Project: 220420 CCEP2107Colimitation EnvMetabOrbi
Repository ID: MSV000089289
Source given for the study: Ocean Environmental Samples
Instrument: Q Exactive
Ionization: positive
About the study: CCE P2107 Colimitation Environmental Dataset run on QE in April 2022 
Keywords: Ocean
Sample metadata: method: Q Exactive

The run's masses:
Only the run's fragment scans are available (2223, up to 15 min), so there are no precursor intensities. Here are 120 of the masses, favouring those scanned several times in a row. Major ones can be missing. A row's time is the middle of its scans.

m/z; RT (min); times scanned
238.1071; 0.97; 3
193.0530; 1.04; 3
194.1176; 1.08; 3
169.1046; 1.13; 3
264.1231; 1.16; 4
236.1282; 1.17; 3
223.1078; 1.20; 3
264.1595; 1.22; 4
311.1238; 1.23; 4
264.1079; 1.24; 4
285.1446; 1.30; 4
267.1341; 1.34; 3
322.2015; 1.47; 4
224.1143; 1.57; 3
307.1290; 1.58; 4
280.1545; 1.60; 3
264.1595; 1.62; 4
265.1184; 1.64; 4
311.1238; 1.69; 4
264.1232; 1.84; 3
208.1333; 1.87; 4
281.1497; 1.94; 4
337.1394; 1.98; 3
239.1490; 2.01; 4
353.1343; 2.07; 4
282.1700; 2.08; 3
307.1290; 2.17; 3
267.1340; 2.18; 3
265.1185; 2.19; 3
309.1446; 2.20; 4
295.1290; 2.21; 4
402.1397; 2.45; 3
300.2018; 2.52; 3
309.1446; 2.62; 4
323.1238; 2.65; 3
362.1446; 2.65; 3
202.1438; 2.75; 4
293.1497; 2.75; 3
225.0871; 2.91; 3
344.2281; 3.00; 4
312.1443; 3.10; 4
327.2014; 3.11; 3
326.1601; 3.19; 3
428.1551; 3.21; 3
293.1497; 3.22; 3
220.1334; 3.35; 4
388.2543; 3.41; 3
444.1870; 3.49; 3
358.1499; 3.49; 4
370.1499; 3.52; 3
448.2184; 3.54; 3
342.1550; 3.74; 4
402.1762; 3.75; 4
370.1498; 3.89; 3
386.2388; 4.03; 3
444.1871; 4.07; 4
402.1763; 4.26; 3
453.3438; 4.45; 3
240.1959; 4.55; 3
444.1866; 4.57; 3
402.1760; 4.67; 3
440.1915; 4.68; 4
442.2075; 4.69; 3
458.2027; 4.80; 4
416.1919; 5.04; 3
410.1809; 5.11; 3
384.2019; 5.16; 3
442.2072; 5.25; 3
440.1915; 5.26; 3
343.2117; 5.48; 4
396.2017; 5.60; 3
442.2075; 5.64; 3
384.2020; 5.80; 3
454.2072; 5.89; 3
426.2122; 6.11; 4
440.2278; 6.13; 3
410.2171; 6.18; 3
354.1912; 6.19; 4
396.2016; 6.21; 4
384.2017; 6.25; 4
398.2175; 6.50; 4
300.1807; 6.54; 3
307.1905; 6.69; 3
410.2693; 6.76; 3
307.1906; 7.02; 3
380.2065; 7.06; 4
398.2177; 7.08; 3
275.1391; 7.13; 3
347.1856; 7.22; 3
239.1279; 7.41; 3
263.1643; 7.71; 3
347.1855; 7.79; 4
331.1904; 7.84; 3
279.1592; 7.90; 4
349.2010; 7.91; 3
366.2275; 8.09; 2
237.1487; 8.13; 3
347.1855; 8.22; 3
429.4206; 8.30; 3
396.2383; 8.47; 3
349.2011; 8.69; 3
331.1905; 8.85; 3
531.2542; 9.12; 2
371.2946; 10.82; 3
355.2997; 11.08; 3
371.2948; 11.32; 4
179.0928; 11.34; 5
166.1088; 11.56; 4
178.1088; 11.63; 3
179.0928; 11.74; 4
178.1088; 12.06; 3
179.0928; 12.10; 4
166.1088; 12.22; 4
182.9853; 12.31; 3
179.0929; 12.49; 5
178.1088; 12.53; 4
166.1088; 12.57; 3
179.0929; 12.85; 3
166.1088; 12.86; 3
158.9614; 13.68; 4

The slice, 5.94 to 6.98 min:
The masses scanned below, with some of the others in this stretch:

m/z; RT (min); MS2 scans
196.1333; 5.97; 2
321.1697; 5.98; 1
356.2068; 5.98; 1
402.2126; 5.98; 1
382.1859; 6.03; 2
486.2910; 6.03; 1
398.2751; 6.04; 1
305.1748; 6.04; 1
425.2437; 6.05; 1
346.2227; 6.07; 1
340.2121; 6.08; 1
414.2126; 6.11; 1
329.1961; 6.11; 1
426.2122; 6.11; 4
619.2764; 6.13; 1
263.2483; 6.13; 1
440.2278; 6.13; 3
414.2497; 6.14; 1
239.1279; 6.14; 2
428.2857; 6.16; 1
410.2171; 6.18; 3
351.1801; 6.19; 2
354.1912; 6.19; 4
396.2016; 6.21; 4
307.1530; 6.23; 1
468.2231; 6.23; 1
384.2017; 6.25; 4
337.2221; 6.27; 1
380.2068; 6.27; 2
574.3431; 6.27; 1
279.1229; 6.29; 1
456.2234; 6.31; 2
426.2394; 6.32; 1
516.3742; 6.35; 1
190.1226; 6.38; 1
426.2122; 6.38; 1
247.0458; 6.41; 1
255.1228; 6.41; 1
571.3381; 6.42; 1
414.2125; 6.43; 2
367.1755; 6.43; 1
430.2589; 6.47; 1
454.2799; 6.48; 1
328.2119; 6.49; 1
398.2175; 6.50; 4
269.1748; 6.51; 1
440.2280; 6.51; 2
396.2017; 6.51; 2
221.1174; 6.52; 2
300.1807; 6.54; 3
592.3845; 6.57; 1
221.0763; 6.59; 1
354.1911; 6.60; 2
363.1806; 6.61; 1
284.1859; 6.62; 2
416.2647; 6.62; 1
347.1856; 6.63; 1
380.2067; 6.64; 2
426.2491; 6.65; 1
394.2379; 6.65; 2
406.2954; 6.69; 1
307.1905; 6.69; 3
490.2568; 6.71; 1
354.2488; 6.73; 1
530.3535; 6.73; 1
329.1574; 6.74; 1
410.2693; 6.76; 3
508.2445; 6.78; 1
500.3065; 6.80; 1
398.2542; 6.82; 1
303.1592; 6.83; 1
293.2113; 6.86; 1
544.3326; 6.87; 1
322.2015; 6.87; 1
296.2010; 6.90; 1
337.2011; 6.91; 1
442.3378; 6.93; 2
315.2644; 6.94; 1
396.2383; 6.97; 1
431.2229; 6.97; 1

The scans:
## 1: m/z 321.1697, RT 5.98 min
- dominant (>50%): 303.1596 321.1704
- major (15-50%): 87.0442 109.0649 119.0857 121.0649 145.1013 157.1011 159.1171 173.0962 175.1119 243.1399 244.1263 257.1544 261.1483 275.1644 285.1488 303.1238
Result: Ion formula C18H25O5+; adduct and structure open. Estimated probability 1.00.
Peak assignments: m/z 87.0442 C4H7O2+; m/z 109.0649 C7H9O+; m/z 119.0857 C9H11+; m/z 121.0649 C8H9O+; m/z 145.1013 C11H13+ loss of C7H12O5; m/z 157.1011 C12H13+ loss of C6H12O5; m/z 159.1171 C12H15+ loss of C6H10O5; m/z 173.0962 C12H13O+ loss of C6H12O4; m/z 175.1119 C12H15O+ loss of C6H10O4; m/z 257.1544 C17H21O2+ loss of CH2O2 + H2O; m/z 261.1483 C16H21O3+ loss of C2H4O2; m/z 275.1644 C17H23O3+ loss of CH2O2; m/z 285.1488 C18H21O3+ loss of 2 H2O; m/z 303.1596 C18H23O4+ loss of H2O; m/z 321.1704 C18H25O5+ precursor

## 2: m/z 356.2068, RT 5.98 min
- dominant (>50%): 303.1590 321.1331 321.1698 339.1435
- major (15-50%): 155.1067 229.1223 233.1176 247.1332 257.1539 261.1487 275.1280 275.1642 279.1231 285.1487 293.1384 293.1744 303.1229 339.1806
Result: C18H30NO6+; most likely C18H26O6 as [M+NH4]+. No structure assigned. Estimated probability 0.93.
Peak assignments: m/z 155.1067 C9H15O2+; m/z 229.1223 C15H17O2+; m/z 247.1332 C15H19O3+; m/z 257.1539 C17H21O2+; m/z 261.1487 C16H21O3+; m/z 275.1280 C16H19O4+; m/z 275.1642 C17H23O3+; m/z 279.1231 C15H19O5+; m/z 285.1487 C18H21O3+; m/z 293.1384 C16H21O5+; m/z 293.1744 C17H25O4+ loss of CH5NO2; m/z 303.1590 C18H23O4+ loss of 2 H2O + NH3; m/z 321.1698 C18H25O5+ loss of H2O + NH3; m/z 339.1806 C18H27O6+ loss of NH3

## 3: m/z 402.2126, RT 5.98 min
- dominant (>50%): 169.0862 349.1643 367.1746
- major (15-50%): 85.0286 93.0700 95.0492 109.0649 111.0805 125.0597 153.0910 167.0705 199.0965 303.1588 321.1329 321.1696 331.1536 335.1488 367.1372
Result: C19H32NO8+; most likely C19H28O8 as [M+NH4]+. No structure assigned. Estimated probability 0.97.
Peak assignments: m/z 85.0286 C4H5O2+; m/z 93.0700 C7H9+; m/z 95.0492 C6H7O+; m/z 109.0649 C7H9O+; m/z 111.0805 C7H11O+; m/z 125.0597 C7H9O2+; m/z 153.0910 C9H13O2+; m/z 167.0705 C9H11O3+; m/z 169.0862 C9H13O3+; m/z 199.0965 C10H15O4+; m/z 303.1588 C18H23O4+; m/z 321.1329 C17H21O6+; m/z 321.1696 C18H25O5+; m/z 331.1536 C19H23O5+; m/z 335.1488 C18H23O6+; m/z 349.1643 C19H25O6+ loss of 2 H2O + NH3; m/z 367.1746 C19H27O7+ loss of H2O + NH3

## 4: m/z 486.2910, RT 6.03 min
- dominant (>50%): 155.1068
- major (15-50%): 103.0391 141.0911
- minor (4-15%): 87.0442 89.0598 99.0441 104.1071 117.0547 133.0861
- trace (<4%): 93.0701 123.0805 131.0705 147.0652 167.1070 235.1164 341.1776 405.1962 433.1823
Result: C21H44NO11+; most likely C21H40O11 as [M+NH4]+. No structure assigned. Estimated probability 0.96.
Peak assignments: m/z 87.0442 C4H7O2+; m/z 89.0598 C4H9O2+; m/z 99.0441 C5H7O2+; m/z 103.0391 C4H7O3+; m/z 117.0547 C5H9O3+; m/z 133.0861 C6H13O3+; m/z 141.0911 C8H13O2+; m/z 155.1068 C9H15O2+

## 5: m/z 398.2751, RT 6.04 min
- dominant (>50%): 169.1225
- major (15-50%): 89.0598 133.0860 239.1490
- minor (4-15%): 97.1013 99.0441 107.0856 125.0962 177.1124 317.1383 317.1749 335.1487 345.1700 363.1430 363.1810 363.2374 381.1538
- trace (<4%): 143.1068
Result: C18H40NO8+; most likely C18H36O8 as [M+NH4]+. No structure assigned. Estimated probability 0.98.
Peak assignments: m/z 89.0598 C4H9O2+; m/z 97.1013 C7H13+; m/z 99.0441 C5H7O2+; m/z 107.0856 C8H11+; m/z 125.0962 C8H13O+; m/z 133.0860 C6H13O3+; m/z 169.1225 C10H17O2+; m/z 177.1124 C8H17O4+; m/z 239.1490 C10H23O6+ loss of C8H17NO2; m/z 363.2374 C18H35O7+ loss of H2O + NH3

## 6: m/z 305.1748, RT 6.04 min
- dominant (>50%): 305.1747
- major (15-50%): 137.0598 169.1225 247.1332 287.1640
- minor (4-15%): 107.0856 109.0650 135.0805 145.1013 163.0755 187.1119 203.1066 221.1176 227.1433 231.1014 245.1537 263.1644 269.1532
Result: Ion formula C18H25O4+; adduct and structure open. Estimated probability 0.99.
Peak assignments: m/z 107.0856 C8H11+ loss of C10H14O4; m/z 109.0650 C7H9O+ loss of C11H16O3; m/z 135.0805 C9H11O+ loss of C9H14O3; m/z 137.0598 C8H9O2+ loss of C10H16O2; m/z 145.1013 C11H13+ loss of C7H12O4; m/z 163.0755 C10H11O2+ loss of C8H14O2; m/z 169.1225 C10H17O2+ loss of C8H8O2; m/z 187.1119 C13H15O+ loss of C5H10O3; m/z 203.1066 C13H15O2+ loss of C5H10O2; m/z 221.1176 C13H17O3+ loss of C5H8O; m/z 227.1433 C16H19O+ loss of C2H6O3; m/z 231.1014 C14H15O3+ loss of C4H10O; m/z 245.1537 C16H21O2+ loss of C2H4O2; m/z 247.1332 C15H19O3+ loss of C3H6O; m/z 263.1644 C16H23O3+ loss of C2H2O; m/z 269.1532 C18H21O2+ loss of 2 H2O; m/z 287.1640 C18H23O3+ loss of H2O; m/z 305.1747 C18H25O4+ precursor

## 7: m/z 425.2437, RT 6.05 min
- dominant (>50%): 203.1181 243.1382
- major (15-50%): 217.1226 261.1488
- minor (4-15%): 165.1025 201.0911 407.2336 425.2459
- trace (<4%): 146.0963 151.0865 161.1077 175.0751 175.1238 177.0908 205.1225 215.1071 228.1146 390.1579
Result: Ion formula C25H33N2O4+; adduct and structure open. Estimated probability 0.99.
Peak assignments: m/z 165.1025 C9H13N2O+; m/z 201.0911 C13H13O2+; m/z 203.1181 C12H15N2O+; m/z 217.1226 C14H17O2+; m/z 243.1382 C16H19O2+ loss of C9H14N2O2; m/z 261.1488 C16H21O3+ loss of C9H12N2O; m/z 407.2336 C25H31N2O3+ loss of H2O; m/z 425.2459 C25H33N2O4+ precursor

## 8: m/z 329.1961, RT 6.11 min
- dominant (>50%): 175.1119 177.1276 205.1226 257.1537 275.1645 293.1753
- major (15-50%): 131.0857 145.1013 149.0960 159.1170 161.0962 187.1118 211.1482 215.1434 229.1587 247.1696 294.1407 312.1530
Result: Ion formula probably C17H29O6+. Estimated probability 0.78.
Peak assignments: m/z 131.0857 C10H11+; m/z 145.1013 C11H13+; m/z 149.0960 C10H13O+ loss of C7H16O5; m/z 159.1170 C12H15+; m/z 161.0962 C11H13O+; m/z 175.1119 C12H15O+; m/z 177.1276 C12H17O+ loss of C5H12O5; m/z 211.1482 C16H19+; m/z 215.1434 C15H19O+; m/z 229.1587 C16H21O+; m/z 247.1696 C16H23O2+; m/z 257.1537 C17H21O2+; m/z 275.1645 C17H23O3+ loss of 3 H2O; m/z 293.1753 C17H25O4+ loss of 2 H2O

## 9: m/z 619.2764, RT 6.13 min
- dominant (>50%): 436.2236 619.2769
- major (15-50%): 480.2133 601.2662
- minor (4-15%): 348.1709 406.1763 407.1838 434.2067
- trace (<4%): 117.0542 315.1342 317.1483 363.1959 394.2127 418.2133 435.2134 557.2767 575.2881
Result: C33H39N4O8+; most likely C33H38N4O8 as [M+H]+. No structure assigned. Estimated probability 0.93. Likely class: Tetrapyrroles and derivatives.
Peak assignments: m/z 315.1342 C17H19N2O4+; m/z 348.1709 C21H22N3O2+; m/z 406.1763 C23H24N3O4+; m/z 407.1838 C23H25N3O4+•; m/z 418.2133 C25H28N3O3+; m/z 434.2067 C25H28N3O4+ loss of C8H11NO4; m/z 436.2236 C25H30N3O4+ loss of C8H9NO4; m/z 480.2133 C26H30N3O6+ loss of C7H9NO2; m/z 557.2767 C32H37N4O5+ loss of CH2O3; m/z 601.2662 C33H37N4O7+ loss of H2O; m/z 619.2769 C33H39N4O8+ precursor

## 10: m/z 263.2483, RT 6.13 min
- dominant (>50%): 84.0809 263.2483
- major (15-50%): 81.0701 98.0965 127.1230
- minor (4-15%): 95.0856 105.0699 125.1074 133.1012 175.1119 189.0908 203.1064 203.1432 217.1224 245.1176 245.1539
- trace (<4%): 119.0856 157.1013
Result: Ion formula C17H31N2+; adduct and structure open. Estimated probability 0.99.
Peak assignments: m/z 81.0701 C6H9+ loss of C11H22N2; m/z 84.0809 C5H10N+ loss of C12H21N; m/z 95.0856 C7H11+ loss of C10H20N2; m/z 98.0965 C6H12N+ loss of C11H19N; m/z 105.0699 C8H9+ loss of C9H22N2; m/z 119.0856 C9H11+ loss of C8H20N2; m/z 125.1074 C7H13N2+ loss of C10H18; m/z 127.1230 C7H15N2+ loss of C10H16; m/z 133.1012 C10H13+ loss of C7H18N2; m/z 263.2483 C17H31N2+ precursor

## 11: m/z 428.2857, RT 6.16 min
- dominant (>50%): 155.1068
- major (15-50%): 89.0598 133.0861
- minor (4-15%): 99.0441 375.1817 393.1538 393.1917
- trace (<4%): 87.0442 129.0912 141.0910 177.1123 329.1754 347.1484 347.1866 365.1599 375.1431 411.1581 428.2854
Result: C19H42NO9+; most likely C19H38O9 as [M+NH4]+. No structure assigned. Estimated probability 0.90.
Peak assignments: m/z 89.0598 C4H9O2+; m/z 99.0441 C5H7O2+; m/z 133.0861 C6H13O3+; m/z 155.1068 C9H15O2+; m/z 428.2854 C19H42NO9+ precursor

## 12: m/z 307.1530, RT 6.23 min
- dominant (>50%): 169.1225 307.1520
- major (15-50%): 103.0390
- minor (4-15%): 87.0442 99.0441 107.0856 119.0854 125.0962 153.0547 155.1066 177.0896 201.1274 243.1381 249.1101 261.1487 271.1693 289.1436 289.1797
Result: Mass differences fit H2O to 289.1436, CH2O2 to 261.1487, CH2O2 + H2O to 243.1381. Fragments with one fitting formula: 169.1225 C10H17O2+, 155.1066 C9H15O2+, 153.0547 C8H9O3+, 125.0962 C8H13O+, 119.0854 C9H11+, 107.0856 C8H11+, 103.0390 C4H7O3+, 99.0441 C5H7O2+, 87.0442 C4H7O2+. No formula scored well. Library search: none.

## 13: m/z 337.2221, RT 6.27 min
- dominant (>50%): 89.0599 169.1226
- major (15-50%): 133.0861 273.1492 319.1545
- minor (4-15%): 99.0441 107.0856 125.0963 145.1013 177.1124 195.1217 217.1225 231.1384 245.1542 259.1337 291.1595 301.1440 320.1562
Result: C16H33O7+; most likely C16H32O7 as [M+H]+. No structure assigned. Estimated probability 0.90.
Peak assignments: m/z 89.0599 C4H9O2+; m/z 99.0441 C5H7O2+; m/z 107.0856 C8H11+; m/z 125.0963 C8H13O+; m/z 133.0861 C6H13O3+; m/z 145.1013 C11H13+; m/z 169.1226 C10H17O2+; m/z 177.1124 C8H17O4+ loss of C8H16O3

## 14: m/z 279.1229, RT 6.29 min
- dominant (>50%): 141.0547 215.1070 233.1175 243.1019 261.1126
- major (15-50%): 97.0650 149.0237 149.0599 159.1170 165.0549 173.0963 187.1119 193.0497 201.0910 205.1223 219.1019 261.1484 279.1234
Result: Ion formula C15H19O5+; adduct and structure open. Estimated probability 1.00.
Peak assignments: m/z 97.0650 C6H9O+ loss of C9H10O4; m/z 141.0547 C7H9O3+ loss of C8H10O2; m/z 149.0237 C8H5O3+ loss of C7H14O2; m/z 149.0599 C9H9O2+ loss of C6H10O3; m/z 159.1170 C12H15+ loss of C3H4O5; m/z 165.0549 C9H9O3+ loss of C6H10O2; m/z 173.0963 C12H13O+ loss of C3H6O4; m/z 187.1119 C13H15O+ loss of C2H4O4; m/z 193.0497 C10H9O4+ loss of C5H10O; m/z 201.0910 C13H13O2+ loss of C2H6O3; m/z 205.1223 C13H17O2+ loss of C2H2O3; m/z 215.1070 C14H15O2+ loss of CH2O2 + H2O; m/z 219.1019 C13H15O3+ loss of C2H4O2; m/z 233.1175 C14H17O3+ loss of CH2O2; m/z 243.1019 C15H15O3+ loss of 2 H2O; m/z 261.1126 C15H17O4+ loss of H2O; m/z 279.1234 C15H19O5+ precursor

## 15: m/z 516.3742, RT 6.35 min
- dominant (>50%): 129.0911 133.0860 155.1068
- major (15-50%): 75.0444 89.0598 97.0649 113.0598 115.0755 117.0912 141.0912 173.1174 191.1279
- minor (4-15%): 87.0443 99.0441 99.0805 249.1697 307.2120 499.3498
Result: C24H54NO10+; most likely C24H50O10 as [M+NH4]+. No structure assigned. Estimated probability 0.95.
Peak assignments: m/z 75.0444 C3H7O2+; m/z 87.0443 C4H7O2+; m/z 89.0598 C4H9O2+; m/z 97.0649 C6H9O+; m/z 99.0441 C5H7O2+; m/z 99.0805 C6H11O+; m/z 113.0598 C6H9O2+; m/z 115.0755 C6H11O2+; m/z 117.0912 C6H13O2+; m/z 129.0911 C7H13O2+; m/z 133.0860 C6H13O3+; m/z 141.0912 C8H13O2+; m/z 155.1068 C9H15O2+; m/z 173.1174 C9H17O3+; m/z 191.1279 C9H19O4+; m/z 249.1697 C12H25O5+

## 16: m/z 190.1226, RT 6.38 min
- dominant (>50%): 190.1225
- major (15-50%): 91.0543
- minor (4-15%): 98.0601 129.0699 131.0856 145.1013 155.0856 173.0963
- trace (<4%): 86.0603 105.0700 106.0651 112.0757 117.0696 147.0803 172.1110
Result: C12H16NO+; most likely C12H15NO as [M+H]+. No structure assigned. Estimated probability 0.96.
Peak assignments: m/z 86.0603 C4H8NO+ loss of C8H8; m/z 91.0543 C7H7+ loss of C5H9NO; m/z 98.0601 C5H8NO+ loss of C7H8; m/z 105.0700 C8H9+ loss of C4H7NO; m/z 129.0699 C10H9+ loss of C2H7NO; m/z 131.0856 C10H11+ loss of C2H5NO; m/z 145.1013 C11H13+ loss of CH3NO; m/z 155.0856 C12H11+ loss of H2O + NH3; m/z 173.0963 C12H13O+ loss of NH3; m/z 190.1225 C12H16NO+ precursor

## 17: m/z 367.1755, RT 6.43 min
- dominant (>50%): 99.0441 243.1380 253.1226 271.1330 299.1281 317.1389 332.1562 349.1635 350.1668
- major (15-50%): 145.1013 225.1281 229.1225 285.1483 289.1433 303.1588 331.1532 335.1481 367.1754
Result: C19H27O7+; most likely C19H26O7 as [M+H]+. No structure assigned. Estimated probability 0.96.
Peak assignments: m/z 99.0441 C5H7O2+; m/z 145.1013 C11H13+; m/z 225.1281 C16H17O+; m/z 229.1225 C15H17O2+ loss of C4H10O5; m/z 243.1380 C16H19O2+ loss of C3H8O5; m/z 253.1226 C17H17O2+; m/z 271.1330 C17H19O3+; m/z 285.1483 C18H21O3+; m/z 289.1433 C17H21O4+ loss of C2H6O3; m/z 299.1281 C18H19O4+; m/z 303.1588 C18H23O4+ loss of CH2O2 + H2O; m/z 317.1389 C18H21O5+; m/z 367.1754 C19H27O7+ precursor

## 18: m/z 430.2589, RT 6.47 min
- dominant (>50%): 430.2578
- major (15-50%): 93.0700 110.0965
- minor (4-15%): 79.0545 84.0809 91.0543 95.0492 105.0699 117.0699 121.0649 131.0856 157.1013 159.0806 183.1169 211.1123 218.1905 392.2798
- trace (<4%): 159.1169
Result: Ion formula C25H36NO5+; adduct and structure open. Estimated probability 0.97.
Peak assignments: m/z 79.0545 C6H7+; m/z 84.0809 C5H10N+; m/z 91.0543 C7H7+; m/z 93.0700 C7H9+; m/z 95.0492 C6H7O+; m/z 105.0699 C8H9+; m/z 110.0965 C7H12N+; m/z 117.0699 C9H9+; m/z 121.0649 C8H9O+; m/z 131.0856 C10H11+; m/z 157.1013 C12H13+; m/z 159.0806 C11H11O+; m/z 159.1169 C12H15+; m/z 183.1169 C14H15+; m/z 211.1123 C15H15O+; m/z 218.1905 C15H24N+; m/z 430.2578 C25H36NO5+ precursor

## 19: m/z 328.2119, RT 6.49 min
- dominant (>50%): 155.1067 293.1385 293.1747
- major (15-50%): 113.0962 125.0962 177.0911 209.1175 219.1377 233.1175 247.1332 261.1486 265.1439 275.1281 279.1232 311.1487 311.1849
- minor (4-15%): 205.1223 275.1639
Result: C17H30NO5+; most likely C17H26O5 as [M+NH4]+. No structure assigned. Estimated probability 0.96.
Peak assignments: m/z 113.0962 C7H13O+; m/z 125.0962 C8H13O+; m/z 155.1067 C9H15O2+ loss of C8H15NO3; m/z 177.0911 C11H13O2+; m/z 209.1175 C12H17O3+ loss of C5H13NO2; m/z 219.1377 C14H19O2+; m/z 233.1175 C14H17O3+; m/z 247.1332 C15H19O3+; m/z 261.1486 C16H21O3+; m/z 265.1439 C15H21O4+; m/z 275.1639 C17H23O3+ loss of 2 H2O + NH3; m/z 293.1747 C17H25O4+ loss of H2O + NH3; m/z 311.1849 C17H27O5+ loss of NH3

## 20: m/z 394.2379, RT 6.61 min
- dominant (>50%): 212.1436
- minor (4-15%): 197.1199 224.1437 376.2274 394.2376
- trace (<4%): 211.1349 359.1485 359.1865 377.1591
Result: C25H32NO3+; most likely C25H31NO3 as [M+H]+. No structure assigned. Estimated probability 0.72.
Peak assignments: m/z 197.1199 C14H15N+•; m/z 212.1436 C15H18N+ loss of C10H14O3; m/z 224.1437 C16H18N+ loss of C9H14O3; m/z 376.2274 C25H30NO2+ loss of H2O; m/z 394.2376 C25H32NO3+ precursor

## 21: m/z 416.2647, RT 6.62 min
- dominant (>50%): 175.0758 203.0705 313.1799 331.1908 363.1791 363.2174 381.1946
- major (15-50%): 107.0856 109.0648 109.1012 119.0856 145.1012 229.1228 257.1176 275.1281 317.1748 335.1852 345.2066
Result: C21H38NO7+; most likely C21H34O7 as [M+NH4]+. No structure assigned. Estimated probability 0.96.
Peak assignments: m/z 107.0856 C8H11+; m/z 109.0648 C7H9O+; m/z 109.1012 C8H13+; m/z 119.0856 C9H11+; m/z 145.1012 C11H13+; m/z 175.0758 C11H11O2+; m/z 203.0705 C12H11O3+; m/z 313.1799 C20H25O3+; m/z 317.1748 C19H25O4+; m/z 331.1908 C20H27O4+; m/z 335.1852 C19H27O5+; m/z 345.2066 C21H29O4+; m/z 363.2174 C21H31O5+ loss of 2 H2O + NH3

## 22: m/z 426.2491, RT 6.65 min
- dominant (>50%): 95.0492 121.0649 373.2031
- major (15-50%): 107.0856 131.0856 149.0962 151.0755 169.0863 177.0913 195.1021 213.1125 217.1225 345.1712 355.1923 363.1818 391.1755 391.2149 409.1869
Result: C22H36NO7+; most likely C22H32O7 as [M+NH4]+. No structure assigned. Estimated probability 0.97.
Peak assignments: m/z 95.0492 C6H7O+; m/z 107.0856 C8H11+; m/z 121.0649 C8H9O+; m/z 131.0856 C10H11+; m/z 149.0962 C10H13O+; m/z 151.0755 C9H11O2+; m/z 169.0863 C9H13O3+; m/z 177.0913 C11H13O2+; m/z 195.1021 C11H15O3+; m/z 213.1125 C11H17O4+; m/z 217.1225 C14H17O2+

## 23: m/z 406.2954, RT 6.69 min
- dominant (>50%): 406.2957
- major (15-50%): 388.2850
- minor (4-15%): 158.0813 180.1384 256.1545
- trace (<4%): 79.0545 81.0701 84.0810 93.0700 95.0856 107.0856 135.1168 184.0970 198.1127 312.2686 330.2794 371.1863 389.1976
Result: Ion formula C24H40NO4+; adduct and structure open. Estimated probability 1.00.
Peak assignments: m/z 79.0545 C6H7+; m/z 81.0701 C6H9+; m/z 84.0810 C5H10N+; m/z 93.0700 C7H9+; m/z 95.0856 C7H11+; m/z 107.0856 C8H11+; m/z 135.1168 C10H15+; m/z 158.0813 C7H12NO3+; m/z 180.1384 C11H18NO+; m/z 184.0970 C9H14NO3+; m/z 198.1127 C10H16NO3+; m/z 256.1545 C13H22NO4+ loss of C11H18; m/z 312.2686 C22H34N+ loss of C2H6O4; m/z 330.2794 C22H36NO+ loss of C2H4O3; m/z 388.2850 C24H38NO3+ loss of H2O; m/z 406.2957 C24H40NO4+ precursor

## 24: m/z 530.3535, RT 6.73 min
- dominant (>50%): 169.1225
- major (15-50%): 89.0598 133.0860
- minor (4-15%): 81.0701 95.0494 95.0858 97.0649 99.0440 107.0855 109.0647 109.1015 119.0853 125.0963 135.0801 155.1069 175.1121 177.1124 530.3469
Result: C24H52NO11+; most likely C24H48O11 as [M+NH4]+. No structure assigned. Estimated probability 0.96.
Peak assignments: m/z 81.0701 C6H9+; m/z 89.0598 C4H9O2+; m/z 95.0494 C6H7O+; m/z 95.0858 C7H11+; m/z 97.0649 C6H9O+; m/z 99.0440 C5H7O2+; m/z 107.0855 C8H11+; m/z 109.0647 C7H9O+; m/z 109.1015 C8H13+; m/z 119.0853 C9H11+; m/z 125.0963 C8H13O+; m/z 133.0860 C6H13O3+; m/z 135.0801 C9H11O+; m/z 155.1069 C9H15O2+; m/z 169.1225 C10H17O2+; m/z 175.1121 C12H15O+; m/z 177.1124 C8H17O4+

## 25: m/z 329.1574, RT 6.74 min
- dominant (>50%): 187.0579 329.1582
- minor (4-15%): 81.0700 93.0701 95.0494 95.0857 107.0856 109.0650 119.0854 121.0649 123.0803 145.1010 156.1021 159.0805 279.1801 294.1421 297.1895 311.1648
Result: Ion formula probably C14H26NaO7+. The call may need more than this one scan. Estimated probability 0.64.
Peak assignments: m/z 81.0700 C6H9+; m/z 93.0701 C7H9+; m/z 95.0494 C6H7O+; m/z 95.0857 C7H11+; m/z 107.0856 C8H11+; m/z 109.0650 C7H9O+; m/z 119.0854 C9H11+; m/z 121.0649 C8H9O+; m/z 123.0803 C8H11O+; m/z 145.1010 C11H13+; m/z 159.0805 C11H11O+; m/z 187.0579 C6H12NaO5+ loss of C8H14O2; m/z 329.1582 C14H26NaO7+ precursor

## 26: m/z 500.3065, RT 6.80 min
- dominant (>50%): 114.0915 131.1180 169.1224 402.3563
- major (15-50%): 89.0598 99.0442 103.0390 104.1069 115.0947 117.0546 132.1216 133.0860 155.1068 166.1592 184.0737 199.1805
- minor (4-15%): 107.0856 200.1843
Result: Ion formula C22H46NO11+; adduct and structure open. A better scan would help confirm this. Estimated probability 0.95.
Peak assignments: m/z 89.0598 C4H9O2+; m/z 99.0442 C5H7O2+; m/z 103.0390 C4H7O3+; m/z 107.0856 C8H11+; m/z 117.0546 C5H9O3+; m/z 133.0860 C6H13O3+; m/z 155.1068 C9H15O2+; m/z 166.1592 C11H20N+; m/z 169.1224 C10H17O2+

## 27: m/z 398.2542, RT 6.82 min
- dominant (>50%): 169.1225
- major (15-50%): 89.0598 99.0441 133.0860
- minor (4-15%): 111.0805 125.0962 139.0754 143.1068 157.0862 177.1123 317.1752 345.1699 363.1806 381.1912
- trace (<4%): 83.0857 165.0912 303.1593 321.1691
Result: Ranked ion formulas (unconfirmed): C21H36NO6+, score 0.73. If C21H36NO6+: assigned product ions: 317.1752 C19H25O4+, 169.1225 C10H17O2+, 157.0862 C8H13O3+, 143.1068 C8H15O2+, 139.0754 C8H11O2+, 125.0962 C8H13O+, 111.0805 C7H11O+, 99.0441 C5H7O2+. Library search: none.

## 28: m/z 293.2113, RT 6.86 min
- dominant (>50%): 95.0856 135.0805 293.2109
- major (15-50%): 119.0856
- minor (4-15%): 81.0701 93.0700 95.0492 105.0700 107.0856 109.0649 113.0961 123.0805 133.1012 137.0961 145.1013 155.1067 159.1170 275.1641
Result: Ion formula C18H29O3+; adduct and structure open. Estimated probability 1.00.
Peak assignments: m/z 81.0701 C6H9+; m/z 93.0700 C7H9+; m/z 95.0492 C6H7O+ loss of C12H22O2; m/z 95.0856 C7H11+ loss of C11H18O3; m/z 105.0700 C8H9+ loss of C10H20O3; m/z 107.0856 C8H11+ loss of C10H18O3; m/z 109.0649 C7H9O+ loss of C11H20O2; m/z 113.0961 C7H13O+ loss of C11H16O2; m/z 119.0856 C9H11+ loss of C9H18O3; m/z 123.0805 C8H11O+ loss of C10H18O2; m/z 133.1012 C10H13+ loss of C8H16O3; m/z 135.0805 C9H11O+ loss of C9H18O2; m/z 137.0961 C9H13O+ loss of C9H16O2; m/z 145.1013 C11H13+ loss of C7H16O3; m/z 155.1067 C9H15O2+ loss of C9H14O; m/z 159.1170 C12H15+ loss of C6H14O3; m/z 293.2109 C18H29O3+ precursor

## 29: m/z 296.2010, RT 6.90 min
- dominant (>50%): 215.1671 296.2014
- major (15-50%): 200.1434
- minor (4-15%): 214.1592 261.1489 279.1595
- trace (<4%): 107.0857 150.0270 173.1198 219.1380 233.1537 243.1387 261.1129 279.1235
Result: Ion formula probably C20H26NO+. Estimated probability 0.87.
Peak assignments: m/z 200.1434 C14H18N+ loss of C6H8O; m/z 214.1592 C15H20N+ loss of C5H6O; m/z 215.1671 C15H21N+•; m/z 296.2014 C20H26NO+ precursor

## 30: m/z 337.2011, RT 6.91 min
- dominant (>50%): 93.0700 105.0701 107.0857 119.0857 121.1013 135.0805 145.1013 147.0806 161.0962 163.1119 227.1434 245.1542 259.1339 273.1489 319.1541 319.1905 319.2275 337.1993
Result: Ion formula C19H29O5+; adduct and structure open. Estimated probability 1.00.
Peak assignments: m/z 93.0700 C7H9+; m/z 105.0701 C8H9+; m/z 107.0857 C8H11+; m/z 119.0857 C9H11+; m/z 121.1013 C9H13+; m/z 135.0805 C9H11O+; m/z 145.1013 C11H13+ loss of C8H16O5; m/z 147.0806 C10H11O+ loss of C9H18O4; m/z 161.0962 C11H13O+ loss of C8H16O4; m/z 163.1119 C11H15O+ loss of C8H14O4; m/z 227.1434 C16H19O+; m/z 245.1542 C16H21O2+ loss of C3H8O3; m/z 259.1339 C16H19O3+; m/z 273.1489 C17H21O3+; m/z 319.1905 C19H27O4+ loss of H2O; m/z 337.1993 C19H29O5+ precursor

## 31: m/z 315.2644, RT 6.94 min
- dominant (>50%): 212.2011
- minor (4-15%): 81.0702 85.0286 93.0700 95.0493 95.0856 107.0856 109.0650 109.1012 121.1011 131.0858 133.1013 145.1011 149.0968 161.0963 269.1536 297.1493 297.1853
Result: Ion formula probably C17H35N2O3+. Estimated probability 0.57.
Chance of each structure: 0.20 2-[3-(decanoylamino)propyl-dimethylazaniumyl]acetate, CCCCCCCCCC(=O)NCCC[N+](C)(C)CC(=O)[O-] as [M+H]+; 0.06 carboxymethyl-[3-(decanoylamino)propyl]-dimethylazanium, CCCCCCCCCC(=O)NCCC[N+](C)(C)CC(=O)O as [M]+; 0.74 not listed
Peak assignments: m/z 81.0702 C6H9+; m/z 85.0286 C4H5O2+; m/z 93.0700 C7H9+; m/z 95.0493 C6H7O+; m/z 95.0856 C7H11+; m/z 107.0856 C8H11+; m/z 109.0650 C7H9O+; m/z 109.1012 C8H13+; m/z 121.1011 C9H13+; m/z 131.0858 C10H11+; m/z 133.1013 C10H13+; m/z 145.1011 C11H13+; m/z 149.0968 C10H13O+; m/z 161.0963 C11H13O+; m/z 212.2011 C13H26NO+ loss of C4H9NO2

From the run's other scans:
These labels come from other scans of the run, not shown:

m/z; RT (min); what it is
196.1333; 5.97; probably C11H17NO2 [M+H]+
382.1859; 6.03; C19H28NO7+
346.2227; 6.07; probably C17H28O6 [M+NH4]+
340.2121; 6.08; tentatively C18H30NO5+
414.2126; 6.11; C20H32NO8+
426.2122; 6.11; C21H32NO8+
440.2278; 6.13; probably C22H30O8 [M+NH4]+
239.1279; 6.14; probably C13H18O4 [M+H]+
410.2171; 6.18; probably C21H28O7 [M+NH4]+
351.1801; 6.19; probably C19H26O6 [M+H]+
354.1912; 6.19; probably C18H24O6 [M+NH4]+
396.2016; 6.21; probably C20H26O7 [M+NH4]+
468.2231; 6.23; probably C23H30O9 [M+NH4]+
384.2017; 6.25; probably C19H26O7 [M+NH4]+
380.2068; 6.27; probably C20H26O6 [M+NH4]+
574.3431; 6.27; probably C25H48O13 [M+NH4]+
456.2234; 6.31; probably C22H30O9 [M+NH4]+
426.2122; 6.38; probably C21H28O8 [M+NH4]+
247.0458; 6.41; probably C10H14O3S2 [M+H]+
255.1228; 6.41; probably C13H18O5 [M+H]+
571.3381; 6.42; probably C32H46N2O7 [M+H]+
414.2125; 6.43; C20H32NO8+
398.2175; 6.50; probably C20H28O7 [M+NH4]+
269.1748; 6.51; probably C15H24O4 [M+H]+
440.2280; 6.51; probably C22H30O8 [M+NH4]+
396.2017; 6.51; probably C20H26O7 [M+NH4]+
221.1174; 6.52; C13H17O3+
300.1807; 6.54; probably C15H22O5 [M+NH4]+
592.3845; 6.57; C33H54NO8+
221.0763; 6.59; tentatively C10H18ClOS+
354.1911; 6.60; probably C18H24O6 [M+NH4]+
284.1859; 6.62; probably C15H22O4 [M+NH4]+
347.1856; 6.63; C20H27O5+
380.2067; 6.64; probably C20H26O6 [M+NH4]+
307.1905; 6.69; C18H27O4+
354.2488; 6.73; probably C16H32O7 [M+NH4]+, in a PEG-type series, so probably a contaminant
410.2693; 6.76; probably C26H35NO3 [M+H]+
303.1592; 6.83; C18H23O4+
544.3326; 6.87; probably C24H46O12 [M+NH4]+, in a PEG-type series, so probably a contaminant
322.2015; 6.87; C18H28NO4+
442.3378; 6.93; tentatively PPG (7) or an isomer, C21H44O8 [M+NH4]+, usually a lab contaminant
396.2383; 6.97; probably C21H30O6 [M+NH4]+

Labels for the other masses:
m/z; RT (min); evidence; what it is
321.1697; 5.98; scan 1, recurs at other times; C18H25O5+ (perhaps background, or a peak's tail)
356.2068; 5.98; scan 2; probably C18H26O6 [M+NH4]+
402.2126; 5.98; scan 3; probably C19H28O8 [M+NH4]+
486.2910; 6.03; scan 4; probably C21H40O11 [M+NH4]+
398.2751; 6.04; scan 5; probably C18H36O8 [M+NH4]+, in a PEG-type series, so probably a contaminant
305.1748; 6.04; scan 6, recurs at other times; C18H25O4+ (perhaps background, or a peak's tail)
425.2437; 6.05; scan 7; C25H33N2O4+
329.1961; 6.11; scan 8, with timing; probably [M+H]+ of the molecule that gives 346.2227 (C17H28O6)
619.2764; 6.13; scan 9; probably C33H38N4O8 [M+H]+
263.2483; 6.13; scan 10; C17H31N2+
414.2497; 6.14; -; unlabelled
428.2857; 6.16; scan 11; probably C19H38O9 [M+NH4]+
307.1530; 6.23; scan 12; unlabelled
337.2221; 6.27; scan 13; probably C16H32O7 [M+H]+
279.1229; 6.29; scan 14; C15H19O5+
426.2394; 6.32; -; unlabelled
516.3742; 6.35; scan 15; probably C24H50O10 [M+NH4]+
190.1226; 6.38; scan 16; probably C12H15NO [M+H]+
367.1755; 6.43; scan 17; probably C19H26O7 [M+H]+
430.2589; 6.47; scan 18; C25H36NO5+
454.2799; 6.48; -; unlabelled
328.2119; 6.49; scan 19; probably C17H26O5 [M+NH4]+
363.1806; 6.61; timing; probably [M+H]+ of the molecule that gives 380.2067 (C20H26O6)
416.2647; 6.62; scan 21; probably C21H34O7 [M+NH4]+
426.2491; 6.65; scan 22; probably C22H32O7 [M+NH4]+
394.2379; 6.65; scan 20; probably C25H31NO3 [M+H]+
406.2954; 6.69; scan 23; C24H40NO4+
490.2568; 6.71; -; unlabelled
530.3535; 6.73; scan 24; probably C24H48O11 [M+NH4]+, in a PEG-type series, so probably a contaminant
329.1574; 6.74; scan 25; tentatively C14H26NaO7+
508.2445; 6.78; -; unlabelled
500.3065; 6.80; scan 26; probably C22H46NO11+, in a PEG-type series, so probably a contaminant
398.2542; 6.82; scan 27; unlabelled
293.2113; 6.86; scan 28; C18H29O3+
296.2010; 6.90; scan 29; tentatively C20H26NO+
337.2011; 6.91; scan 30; C19H29O5+
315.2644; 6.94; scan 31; tentatively C17H35N2O3+
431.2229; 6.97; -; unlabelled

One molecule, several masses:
- At 6.07 min, 2 masses probably come from one molecule, C17H28O6: 346.2227 [M+NH4]+ and 329.1961 [M+H]+.
- At 6.64 min, 2 masses probably come from one molecule, C20H26O6: 380.2067 [M+NH4]+ and 363.1806 [M+H]+.